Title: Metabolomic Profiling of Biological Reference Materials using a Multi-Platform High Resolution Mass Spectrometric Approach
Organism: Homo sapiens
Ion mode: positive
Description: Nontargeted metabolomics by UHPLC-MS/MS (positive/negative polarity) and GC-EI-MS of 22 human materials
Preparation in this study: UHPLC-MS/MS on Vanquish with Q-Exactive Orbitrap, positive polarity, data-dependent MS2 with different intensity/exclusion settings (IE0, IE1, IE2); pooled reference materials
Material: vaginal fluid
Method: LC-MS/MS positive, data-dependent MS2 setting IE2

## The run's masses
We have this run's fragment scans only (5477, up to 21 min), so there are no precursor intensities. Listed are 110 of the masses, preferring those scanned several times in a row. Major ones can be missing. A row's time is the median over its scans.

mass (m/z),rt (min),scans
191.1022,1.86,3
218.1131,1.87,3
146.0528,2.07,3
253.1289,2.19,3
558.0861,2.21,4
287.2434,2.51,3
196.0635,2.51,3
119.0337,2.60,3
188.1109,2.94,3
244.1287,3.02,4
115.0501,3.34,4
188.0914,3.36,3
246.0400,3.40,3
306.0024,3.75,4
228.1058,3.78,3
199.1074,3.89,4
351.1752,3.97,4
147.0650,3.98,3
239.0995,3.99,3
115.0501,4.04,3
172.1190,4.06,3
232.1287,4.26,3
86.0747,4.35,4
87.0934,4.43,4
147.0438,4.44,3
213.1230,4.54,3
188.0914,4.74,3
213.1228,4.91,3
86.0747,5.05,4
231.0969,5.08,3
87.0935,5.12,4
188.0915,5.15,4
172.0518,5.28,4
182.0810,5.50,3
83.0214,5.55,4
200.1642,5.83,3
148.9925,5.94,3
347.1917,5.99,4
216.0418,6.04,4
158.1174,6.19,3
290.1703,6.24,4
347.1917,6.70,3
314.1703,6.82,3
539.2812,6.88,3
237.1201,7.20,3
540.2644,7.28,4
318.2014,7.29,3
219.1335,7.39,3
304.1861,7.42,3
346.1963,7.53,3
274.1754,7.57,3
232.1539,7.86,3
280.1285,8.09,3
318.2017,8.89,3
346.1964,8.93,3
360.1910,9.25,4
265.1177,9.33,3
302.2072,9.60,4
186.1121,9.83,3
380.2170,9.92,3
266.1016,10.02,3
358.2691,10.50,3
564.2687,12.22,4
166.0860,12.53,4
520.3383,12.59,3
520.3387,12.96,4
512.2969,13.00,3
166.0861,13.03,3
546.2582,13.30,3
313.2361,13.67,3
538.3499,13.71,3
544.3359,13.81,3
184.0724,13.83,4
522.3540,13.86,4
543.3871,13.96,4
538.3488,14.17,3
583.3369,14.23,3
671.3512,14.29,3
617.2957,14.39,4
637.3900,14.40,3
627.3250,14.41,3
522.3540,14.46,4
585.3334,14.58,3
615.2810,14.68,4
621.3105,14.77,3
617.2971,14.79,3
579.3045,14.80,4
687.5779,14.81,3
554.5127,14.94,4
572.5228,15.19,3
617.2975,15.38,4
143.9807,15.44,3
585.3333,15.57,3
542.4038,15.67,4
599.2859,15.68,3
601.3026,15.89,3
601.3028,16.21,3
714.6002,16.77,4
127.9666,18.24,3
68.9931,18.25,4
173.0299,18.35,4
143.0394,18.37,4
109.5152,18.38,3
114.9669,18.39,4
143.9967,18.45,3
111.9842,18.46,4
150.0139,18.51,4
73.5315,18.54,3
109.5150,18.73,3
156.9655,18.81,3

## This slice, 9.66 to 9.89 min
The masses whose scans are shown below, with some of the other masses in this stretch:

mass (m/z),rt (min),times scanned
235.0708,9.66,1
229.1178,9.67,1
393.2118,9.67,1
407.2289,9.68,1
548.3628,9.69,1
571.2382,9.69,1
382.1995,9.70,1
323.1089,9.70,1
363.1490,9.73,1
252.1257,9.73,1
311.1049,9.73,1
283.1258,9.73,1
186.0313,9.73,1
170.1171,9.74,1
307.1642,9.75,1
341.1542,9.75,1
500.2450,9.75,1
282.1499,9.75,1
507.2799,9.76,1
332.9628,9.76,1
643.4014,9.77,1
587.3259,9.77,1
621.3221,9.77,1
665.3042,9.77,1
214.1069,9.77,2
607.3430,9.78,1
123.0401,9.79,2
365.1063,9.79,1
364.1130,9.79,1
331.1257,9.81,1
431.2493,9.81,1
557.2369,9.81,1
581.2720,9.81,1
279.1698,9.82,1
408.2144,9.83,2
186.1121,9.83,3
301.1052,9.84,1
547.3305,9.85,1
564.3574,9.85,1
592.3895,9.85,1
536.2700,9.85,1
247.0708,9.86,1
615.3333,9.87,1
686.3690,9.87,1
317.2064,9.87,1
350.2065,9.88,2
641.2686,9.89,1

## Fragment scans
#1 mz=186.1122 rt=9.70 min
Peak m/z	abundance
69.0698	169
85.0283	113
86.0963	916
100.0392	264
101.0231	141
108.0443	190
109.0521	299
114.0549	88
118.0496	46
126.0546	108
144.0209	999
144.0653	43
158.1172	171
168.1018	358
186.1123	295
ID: Composition C9H16NO3+; not identified further. Estimated probability 0.95.
Assigned peaks:
  69.0698 C5H9+ (C4H7NO3 lost)
  85.0283 C4H5O2+ (C5H11NO lost)
  86.0963 C5H12N+ (C4H4O3 lost)
  100.0392 C4H6NO2+ (C5H10O lost)
  101.0231 C4H5O3+ (C5H11N lost)
  108.0443 C6H6NO+
  109.0521 C6H7NO+•
  114.0549 C5H8NO2+ (C4H8O lost)
  118.0496 C4H8NO3+ (C5H8 lost)
  126.0546 C6H8NO2+ (C3H8O lost)
  144.0653 C6H10NO3+ (C3H6 lost)
  158.1172 C8H16NO2+ (CO lost)
  168.1018 C9H14NO2+ (H2O lost)
  186.1123 C9H16NO3+ precursor

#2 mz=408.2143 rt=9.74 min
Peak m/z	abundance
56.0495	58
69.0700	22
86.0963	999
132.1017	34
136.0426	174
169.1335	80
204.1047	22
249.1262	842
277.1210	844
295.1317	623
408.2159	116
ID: By mass alone: 169.1335 C9H17N2O+, 86.0963 C5H12N+, 56.0495 C3H6N+. Candidate ion formulas, none certain: C17H34N3O6S+, score 0.08. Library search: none.

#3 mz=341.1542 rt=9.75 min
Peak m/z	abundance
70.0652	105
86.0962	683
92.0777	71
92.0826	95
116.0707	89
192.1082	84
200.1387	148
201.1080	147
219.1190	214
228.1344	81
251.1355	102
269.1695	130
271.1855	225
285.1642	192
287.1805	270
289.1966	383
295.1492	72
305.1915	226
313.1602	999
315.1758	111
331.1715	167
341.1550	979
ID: Neutral losses: CO to 313.1602. By mass alone: 116.0707 C5H10NO2+, 86.0962 C5H12N+, 70.0652 C4H8N+. No formula scored well. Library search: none.

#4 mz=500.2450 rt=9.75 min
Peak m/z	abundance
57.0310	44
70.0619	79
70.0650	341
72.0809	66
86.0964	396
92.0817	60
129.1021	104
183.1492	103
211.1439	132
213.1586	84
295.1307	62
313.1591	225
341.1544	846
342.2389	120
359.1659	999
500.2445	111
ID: By mass alone: 129.1021 C6H13N2O+, 86.0964 C5H12N+, 72.0809 C4H10N+, 70.0650 C4H8N+. No formula scored well. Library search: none.

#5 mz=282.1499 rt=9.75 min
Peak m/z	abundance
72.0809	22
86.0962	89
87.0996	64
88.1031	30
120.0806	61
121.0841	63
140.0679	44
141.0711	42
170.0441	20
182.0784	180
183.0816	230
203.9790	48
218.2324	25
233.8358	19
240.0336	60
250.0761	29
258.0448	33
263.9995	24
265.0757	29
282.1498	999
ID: By mass alone: 120.0806 C8H10N+, 86.0962 C5H12N+, 72.0809 C4H10N+. No formula scored well. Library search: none.

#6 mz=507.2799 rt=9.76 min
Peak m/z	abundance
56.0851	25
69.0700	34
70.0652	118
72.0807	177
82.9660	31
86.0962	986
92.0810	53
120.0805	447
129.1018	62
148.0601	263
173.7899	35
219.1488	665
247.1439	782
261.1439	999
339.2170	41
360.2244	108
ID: Likely formula C25H38N4O7 ([M+H]+, ion C25H39N4O7+). Estimated probability 0.97.
Assigned peaks:
  70.0652 C4H8N+
  72.0807 C4H10N+
  86.0962 C5H12N+
  120.0805 C8H10N+
  129.1018 C6H13N2O+
  148.0601 C5H10NO4+
  219.1488 C13H19N2O+
  247.1439 C14H19N2O2+
  261.1439 C11H21N2O5+
Chance of each structure for C25H38N4O7 [M+H]+:
  CC(C)CC(NC(=O)C(NC(=O)C(N)Cc1ccccc1)C(C)C)C(=O)NC(CCC(=O)O)C(=O)O (in silico) 0.18
  CCC(C)C(NC(=O)C(NC(=O)C(N)Cc1ccccc1)C(C)C)C(=O)NC(CCC(=O)O)C(=O)O (in silico) 0.03
  something else 0.79

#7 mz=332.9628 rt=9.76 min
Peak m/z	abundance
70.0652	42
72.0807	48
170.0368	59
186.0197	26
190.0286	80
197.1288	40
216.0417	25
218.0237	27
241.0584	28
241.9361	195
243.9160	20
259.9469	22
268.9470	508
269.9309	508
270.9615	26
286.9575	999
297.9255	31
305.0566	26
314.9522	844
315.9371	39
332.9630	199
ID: Best ion formula, uncertain: C11H11BrClN2O3+. Estimated probability 0.53.
Assigned peaks:
  70.0652 C4H8N+
  170.0368 C8H9ClNO+ (C3H2BrNO2 lost)
  241.9361 C9H6BrClN+ (C2H5NO3 lost)
  268.9470 C10H7BrClN2+ (CH2O2 + H2O lost)
  269.9309 C10H6BrClNO+ (CH5NO2 lost)
  286.9575 C10H9BrClN2O+ (CH2O2 lost)
  314.9522 C11H9BrClN2O2+ (H2O lost)
  332.9630 C11H11BrClN2O3+ precursor

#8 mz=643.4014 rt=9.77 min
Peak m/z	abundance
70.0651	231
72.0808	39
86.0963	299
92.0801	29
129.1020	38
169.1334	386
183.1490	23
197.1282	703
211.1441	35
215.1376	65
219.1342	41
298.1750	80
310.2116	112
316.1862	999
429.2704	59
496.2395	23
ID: Likely formula C30H54N6O9 ([M+H]+, ion C30H55N6O9+). Estimated probability 0.95. Class: Polypeptides.
Assigned peaks:
  70.0651 C4H8N+
  86.0963 C5H12N+
  169.1334 C9H17N2O+
  197.1282 C10H17N2O2+
  298.1750 C14H24N3O4+
  310.2116 C16H28N3O3+
  316.1862 C14H26N3O5+
  429.2704 C20H37N4O6+

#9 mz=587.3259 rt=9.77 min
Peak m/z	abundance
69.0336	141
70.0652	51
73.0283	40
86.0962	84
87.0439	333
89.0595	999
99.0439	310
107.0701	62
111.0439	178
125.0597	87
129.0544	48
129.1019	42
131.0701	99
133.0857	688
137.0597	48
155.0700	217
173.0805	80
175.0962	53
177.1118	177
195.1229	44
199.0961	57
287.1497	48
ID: Composition C26H51O14+; not identified further. Estimated probability 0.97.
Assigned peaks:
  69.0336 C4H5O+
  73.0283 C3H5O2+
  87.0439 C4H7O2+
  89.0595 C4H9O2+
  99.0439 C5H7O2+
  107.0701 C4H11O3+
  111.0439 C6H7O2+
  125.0597 C7H9O2+
  129.0544 C6H9O3+
  131.0701 C6H11O3+
  133.0857 C6H13O3+
  137.0597 C8H9O2+
  155.0700 C8H11O3+
  173.0805 C8H13O4+
  175.0962 C8H15O4+
  177.1118 C8H17O4+
  195.1229 C8H19O5+
  199.0961 C10H15O4+

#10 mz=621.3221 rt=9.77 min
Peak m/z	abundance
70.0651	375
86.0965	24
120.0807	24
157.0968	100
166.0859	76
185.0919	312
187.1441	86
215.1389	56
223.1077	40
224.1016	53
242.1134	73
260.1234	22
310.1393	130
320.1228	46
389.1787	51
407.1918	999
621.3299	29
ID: By mass alone: 157.0968 C7H13N2O2+, 70.0651 C4H8N+. No formula scored well. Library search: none.

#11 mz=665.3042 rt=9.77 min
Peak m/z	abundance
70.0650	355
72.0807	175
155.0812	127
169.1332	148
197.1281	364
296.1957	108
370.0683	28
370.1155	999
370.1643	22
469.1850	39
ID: By mass alone: 169.1332 C9H17N2O+, 155.0812 C7H11N2O2+, 72.0807 C4H10N+, 70.0650 C4H8N+. No formula scored well. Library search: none.

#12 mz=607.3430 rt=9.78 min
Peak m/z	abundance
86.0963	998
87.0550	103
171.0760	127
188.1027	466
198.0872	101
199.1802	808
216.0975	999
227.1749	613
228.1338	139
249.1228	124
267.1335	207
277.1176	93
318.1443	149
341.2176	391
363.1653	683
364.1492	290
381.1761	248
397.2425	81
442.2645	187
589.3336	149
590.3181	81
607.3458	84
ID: Likely formula C29H46N6O8 ([M+H]+, ion C29H47N6O8+). Estimated probability 1.00. Class: Carboxylic acids and derivatives.
Assigned peaks:
  86.0963 C5H12N+
  87.0550 C3H7N2O+
  171.0760 C7H11N2O3+
  188.1027 C7H14N3O3+
  198.0872 C8H12N3O3+
  199.1802 C11H23N2O+
  216.0975 C8H14N3O4+
  227.1749 C12H23N2O2+
  228.1338 C10H18N3O3+
  249.1228 C13H17N2O3+
  267.1335 C13H19N2O4+
  277.1176 C14H17N2O4+
  318.1443 C16H20N3O4+
  363.1653 C17H23N4O5+
  364.1492 C17H22N3O6+
  381.1761 C17H25N4O6+
  442.2645 C20H36N5O6+ (C9H11NO2 lost)
  589.3336 C29H45N6O7+ (H2O lost)
  590.3181 C29H44N5O8+ (NH3 lost)
  607.3458 C29H47N6O8+ precursor

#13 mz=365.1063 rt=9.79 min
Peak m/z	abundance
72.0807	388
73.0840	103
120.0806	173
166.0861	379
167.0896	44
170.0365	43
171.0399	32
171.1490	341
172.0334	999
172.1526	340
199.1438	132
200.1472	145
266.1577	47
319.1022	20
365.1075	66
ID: By mass alone: 120.0806 C8H10N+, 72.0807 C4H10N+. No formula scored well. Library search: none.

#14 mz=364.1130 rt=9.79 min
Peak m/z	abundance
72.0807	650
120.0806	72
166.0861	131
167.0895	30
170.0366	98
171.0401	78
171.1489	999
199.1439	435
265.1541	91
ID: By mass alone: 171.0401 C6H7N2O4+, 120.0806 C8H10N+, 72.0807 C4H10N+. No formula scored well. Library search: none.

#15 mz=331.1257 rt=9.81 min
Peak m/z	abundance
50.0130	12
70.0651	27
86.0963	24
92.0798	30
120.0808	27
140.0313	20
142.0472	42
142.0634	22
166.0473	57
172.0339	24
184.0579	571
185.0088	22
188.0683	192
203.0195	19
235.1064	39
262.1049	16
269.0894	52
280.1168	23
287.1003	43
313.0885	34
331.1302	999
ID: Candidate ion formulas, none certain: C15H20N2NaO5+, score 0.12. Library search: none.

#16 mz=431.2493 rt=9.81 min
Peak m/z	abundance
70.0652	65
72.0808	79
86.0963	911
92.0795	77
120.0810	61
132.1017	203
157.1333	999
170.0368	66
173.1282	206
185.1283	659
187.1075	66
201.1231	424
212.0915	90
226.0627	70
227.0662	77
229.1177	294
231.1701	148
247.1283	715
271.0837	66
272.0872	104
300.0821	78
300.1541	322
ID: Likely formula C19H34N4O7 ([M+H]+, ion C19H35N4O7+). Estimated probability 0.95. Class: Polypeptides.
Assigned peaks:
  70.0652 C4H8N+
  72.0808 C4H10N+
  86.0963 C5H12N+
  120.0810 C8H10N+
  132.1017 C6H14NO2+
  157.1333 C8H17N2O+
  173.1282 C8H17N2O2+
  185.1283 C9H17N2O2+
  187.1075 C8H15N2O3+
  201.1231 C9H17N2O3+
  212.0915 C10H14NO4+
  227.0662 C9H11N2O5+
  229.1177 C10H17N2O4+
  231.1701 C11H23N2O3+
  247.1283 C10H19N2O5+ (C9H16N2O2 lost)
  272.0872 C10H14N3O6+ (C9H21NO lost)
  300.1541 C13H22N3O5+ (C6H13NO2 lost)

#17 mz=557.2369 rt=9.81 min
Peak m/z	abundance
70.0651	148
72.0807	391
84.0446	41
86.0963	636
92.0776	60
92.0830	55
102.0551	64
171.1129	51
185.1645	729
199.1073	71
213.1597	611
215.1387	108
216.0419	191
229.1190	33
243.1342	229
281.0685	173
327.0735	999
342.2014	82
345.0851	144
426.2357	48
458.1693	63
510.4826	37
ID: By mass alone: 171.1129 C8H15N2O2+, 102.0551 C4H8NO2+, 86.0963 C5H12N+, 72.0807 C4H10N+, 70.0651 C4H8N+. No formula scored well. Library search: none.

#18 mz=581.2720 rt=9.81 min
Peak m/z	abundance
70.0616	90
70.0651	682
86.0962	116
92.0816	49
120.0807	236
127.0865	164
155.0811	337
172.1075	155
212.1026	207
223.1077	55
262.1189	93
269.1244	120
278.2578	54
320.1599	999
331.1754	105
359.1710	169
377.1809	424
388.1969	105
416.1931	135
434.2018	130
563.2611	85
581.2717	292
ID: By mass alone: 172.1075 C7H14N3O2+, 155.0811 C7H11N2O2+, 127.0865 C6H11N2O+, 120.0807 C8H10N+, 86.0962 C5H12N+, 70.0651 C4H8N+. No formula scored well. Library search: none.

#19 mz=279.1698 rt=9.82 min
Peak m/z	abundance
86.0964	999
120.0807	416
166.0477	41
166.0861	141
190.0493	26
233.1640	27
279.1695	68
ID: Composition C15H23N2O3+; not identified further. Estimated probability 1.00.
Assigned peaks:
  86.0964 C5H12N+ (C10H11NO3 lost)
  120.0807 C8H10N+ (C7H13NO3 lost)
  166.0861 C9H12NO2+ (C6H11NO lost)
  279.1695 C15H23N2O3+ precursor

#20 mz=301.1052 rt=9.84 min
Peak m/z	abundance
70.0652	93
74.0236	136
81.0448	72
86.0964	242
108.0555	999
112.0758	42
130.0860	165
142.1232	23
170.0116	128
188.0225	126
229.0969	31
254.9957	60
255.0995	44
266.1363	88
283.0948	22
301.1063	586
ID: Best ion formula, uncertain: C12H18ClN4O3+. Estimated probability 0.51.
Assigned peaks:
  70.0652 C4H8N+
  74.0236 C2H4NO2+
  81.0448 C4H5N2+
  86.0964 C5H12N+
  108.0555 C5H6N3+ (C7H12ClNO3 lost)
  112.0758 C6H10NO+ (C6H8ClN3O2 lost)
  130.0860 C6H12NO2+ (C6H6ClN3O lost)
  170.0116 C6H5ClN3O+ (C6H13NO2 lost)
  188.0225 C6H7ClN3O2+ (C6H11NO lost)
  255.0995 C11H16ClN4O+ (CH2O2 lost)
  301.1063 C12H18ClN4O3+ precursor

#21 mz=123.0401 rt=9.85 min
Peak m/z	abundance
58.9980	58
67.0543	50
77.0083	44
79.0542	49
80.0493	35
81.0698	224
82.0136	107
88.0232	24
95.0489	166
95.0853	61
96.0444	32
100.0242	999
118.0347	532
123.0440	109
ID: Likely magnesium adduct ion: MgC4H7N2O+. Estimated probability 0.92.

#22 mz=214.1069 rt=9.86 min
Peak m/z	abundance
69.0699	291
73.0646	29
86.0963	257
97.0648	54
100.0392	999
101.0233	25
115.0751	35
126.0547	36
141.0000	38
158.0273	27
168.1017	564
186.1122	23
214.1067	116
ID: Composition C10H16NO4+; not identified further. Estimated probability 1.00.
Assigned peaks:
  69.0699 C5H9+ (C5H7NO4 lost)
  86.0963 C5H12N+ (C5H4O4 lost)
  97.0648 C6H9O+ (C4H7NO3 lost)
  100.0392 C4H6NO2+ (C6H10O2 lost)
  168.1017 C9H14NO2+ (CH2O2 lost)
  214.1067 C10H16NO4+ precursor

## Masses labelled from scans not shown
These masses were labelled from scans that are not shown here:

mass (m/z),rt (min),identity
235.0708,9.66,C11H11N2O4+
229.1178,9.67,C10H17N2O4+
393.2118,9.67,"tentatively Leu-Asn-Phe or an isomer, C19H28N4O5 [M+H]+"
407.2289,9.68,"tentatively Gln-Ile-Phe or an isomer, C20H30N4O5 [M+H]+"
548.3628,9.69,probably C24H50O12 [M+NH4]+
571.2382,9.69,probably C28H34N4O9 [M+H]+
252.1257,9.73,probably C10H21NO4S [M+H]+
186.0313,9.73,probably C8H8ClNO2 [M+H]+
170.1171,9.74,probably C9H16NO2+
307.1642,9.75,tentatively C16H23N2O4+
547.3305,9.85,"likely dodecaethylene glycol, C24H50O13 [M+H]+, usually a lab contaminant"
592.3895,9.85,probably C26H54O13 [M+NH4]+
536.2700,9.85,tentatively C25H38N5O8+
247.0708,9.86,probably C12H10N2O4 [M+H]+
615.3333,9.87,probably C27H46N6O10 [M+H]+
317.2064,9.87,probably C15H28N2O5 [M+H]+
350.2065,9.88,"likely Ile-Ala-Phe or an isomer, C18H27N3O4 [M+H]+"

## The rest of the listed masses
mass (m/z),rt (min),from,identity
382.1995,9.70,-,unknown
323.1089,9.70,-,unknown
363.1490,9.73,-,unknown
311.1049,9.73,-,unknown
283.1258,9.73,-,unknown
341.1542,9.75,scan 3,unknown
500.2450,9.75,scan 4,unknown
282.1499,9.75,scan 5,unknown
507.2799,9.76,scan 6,probably C25H38N4O7 [M+H]+
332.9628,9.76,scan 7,tentatively C11H11BrClN2O3+
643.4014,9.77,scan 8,probably C30H54N6O9 [M+H]+
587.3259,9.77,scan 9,C26H51O14+
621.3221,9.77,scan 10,unknown
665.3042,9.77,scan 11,unknown
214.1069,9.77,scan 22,C10H16NO4+
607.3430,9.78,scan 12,probably C29H46N6O8 [M+H]+
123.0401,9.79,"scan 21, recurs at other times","probably a magnesium adduct ion (perhaps background, or a peak's tail)"
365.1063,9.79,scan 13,unknown
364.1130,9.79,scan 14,unknown
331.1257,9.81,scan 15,unknown
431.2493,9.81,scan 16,probably C19H34N4O7 [M+H]+
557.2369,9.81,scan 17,unknown
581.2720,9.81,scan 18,unknown
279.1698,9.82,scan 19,C15H23N2O3+
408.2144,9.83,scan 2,unknown
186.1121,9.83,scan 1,C9H16NO3+
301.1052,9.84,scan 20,tentatively C12H18ClN4O3+
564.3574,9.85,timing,"probably [M+NH4]+ of the molecule that gives 547.3305 (likely dodecaethylene glycol), usually a lab contaminant"
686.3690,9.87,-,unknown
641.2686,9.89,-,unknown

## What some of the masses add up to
- At 9.85 min, 2 masses probably come from one molecule, likely dodecaethylene glycol (C24H50O13), usually a lab contaminant: 547.3305 [M+H]+ and 564.3574 [M+NH4]+.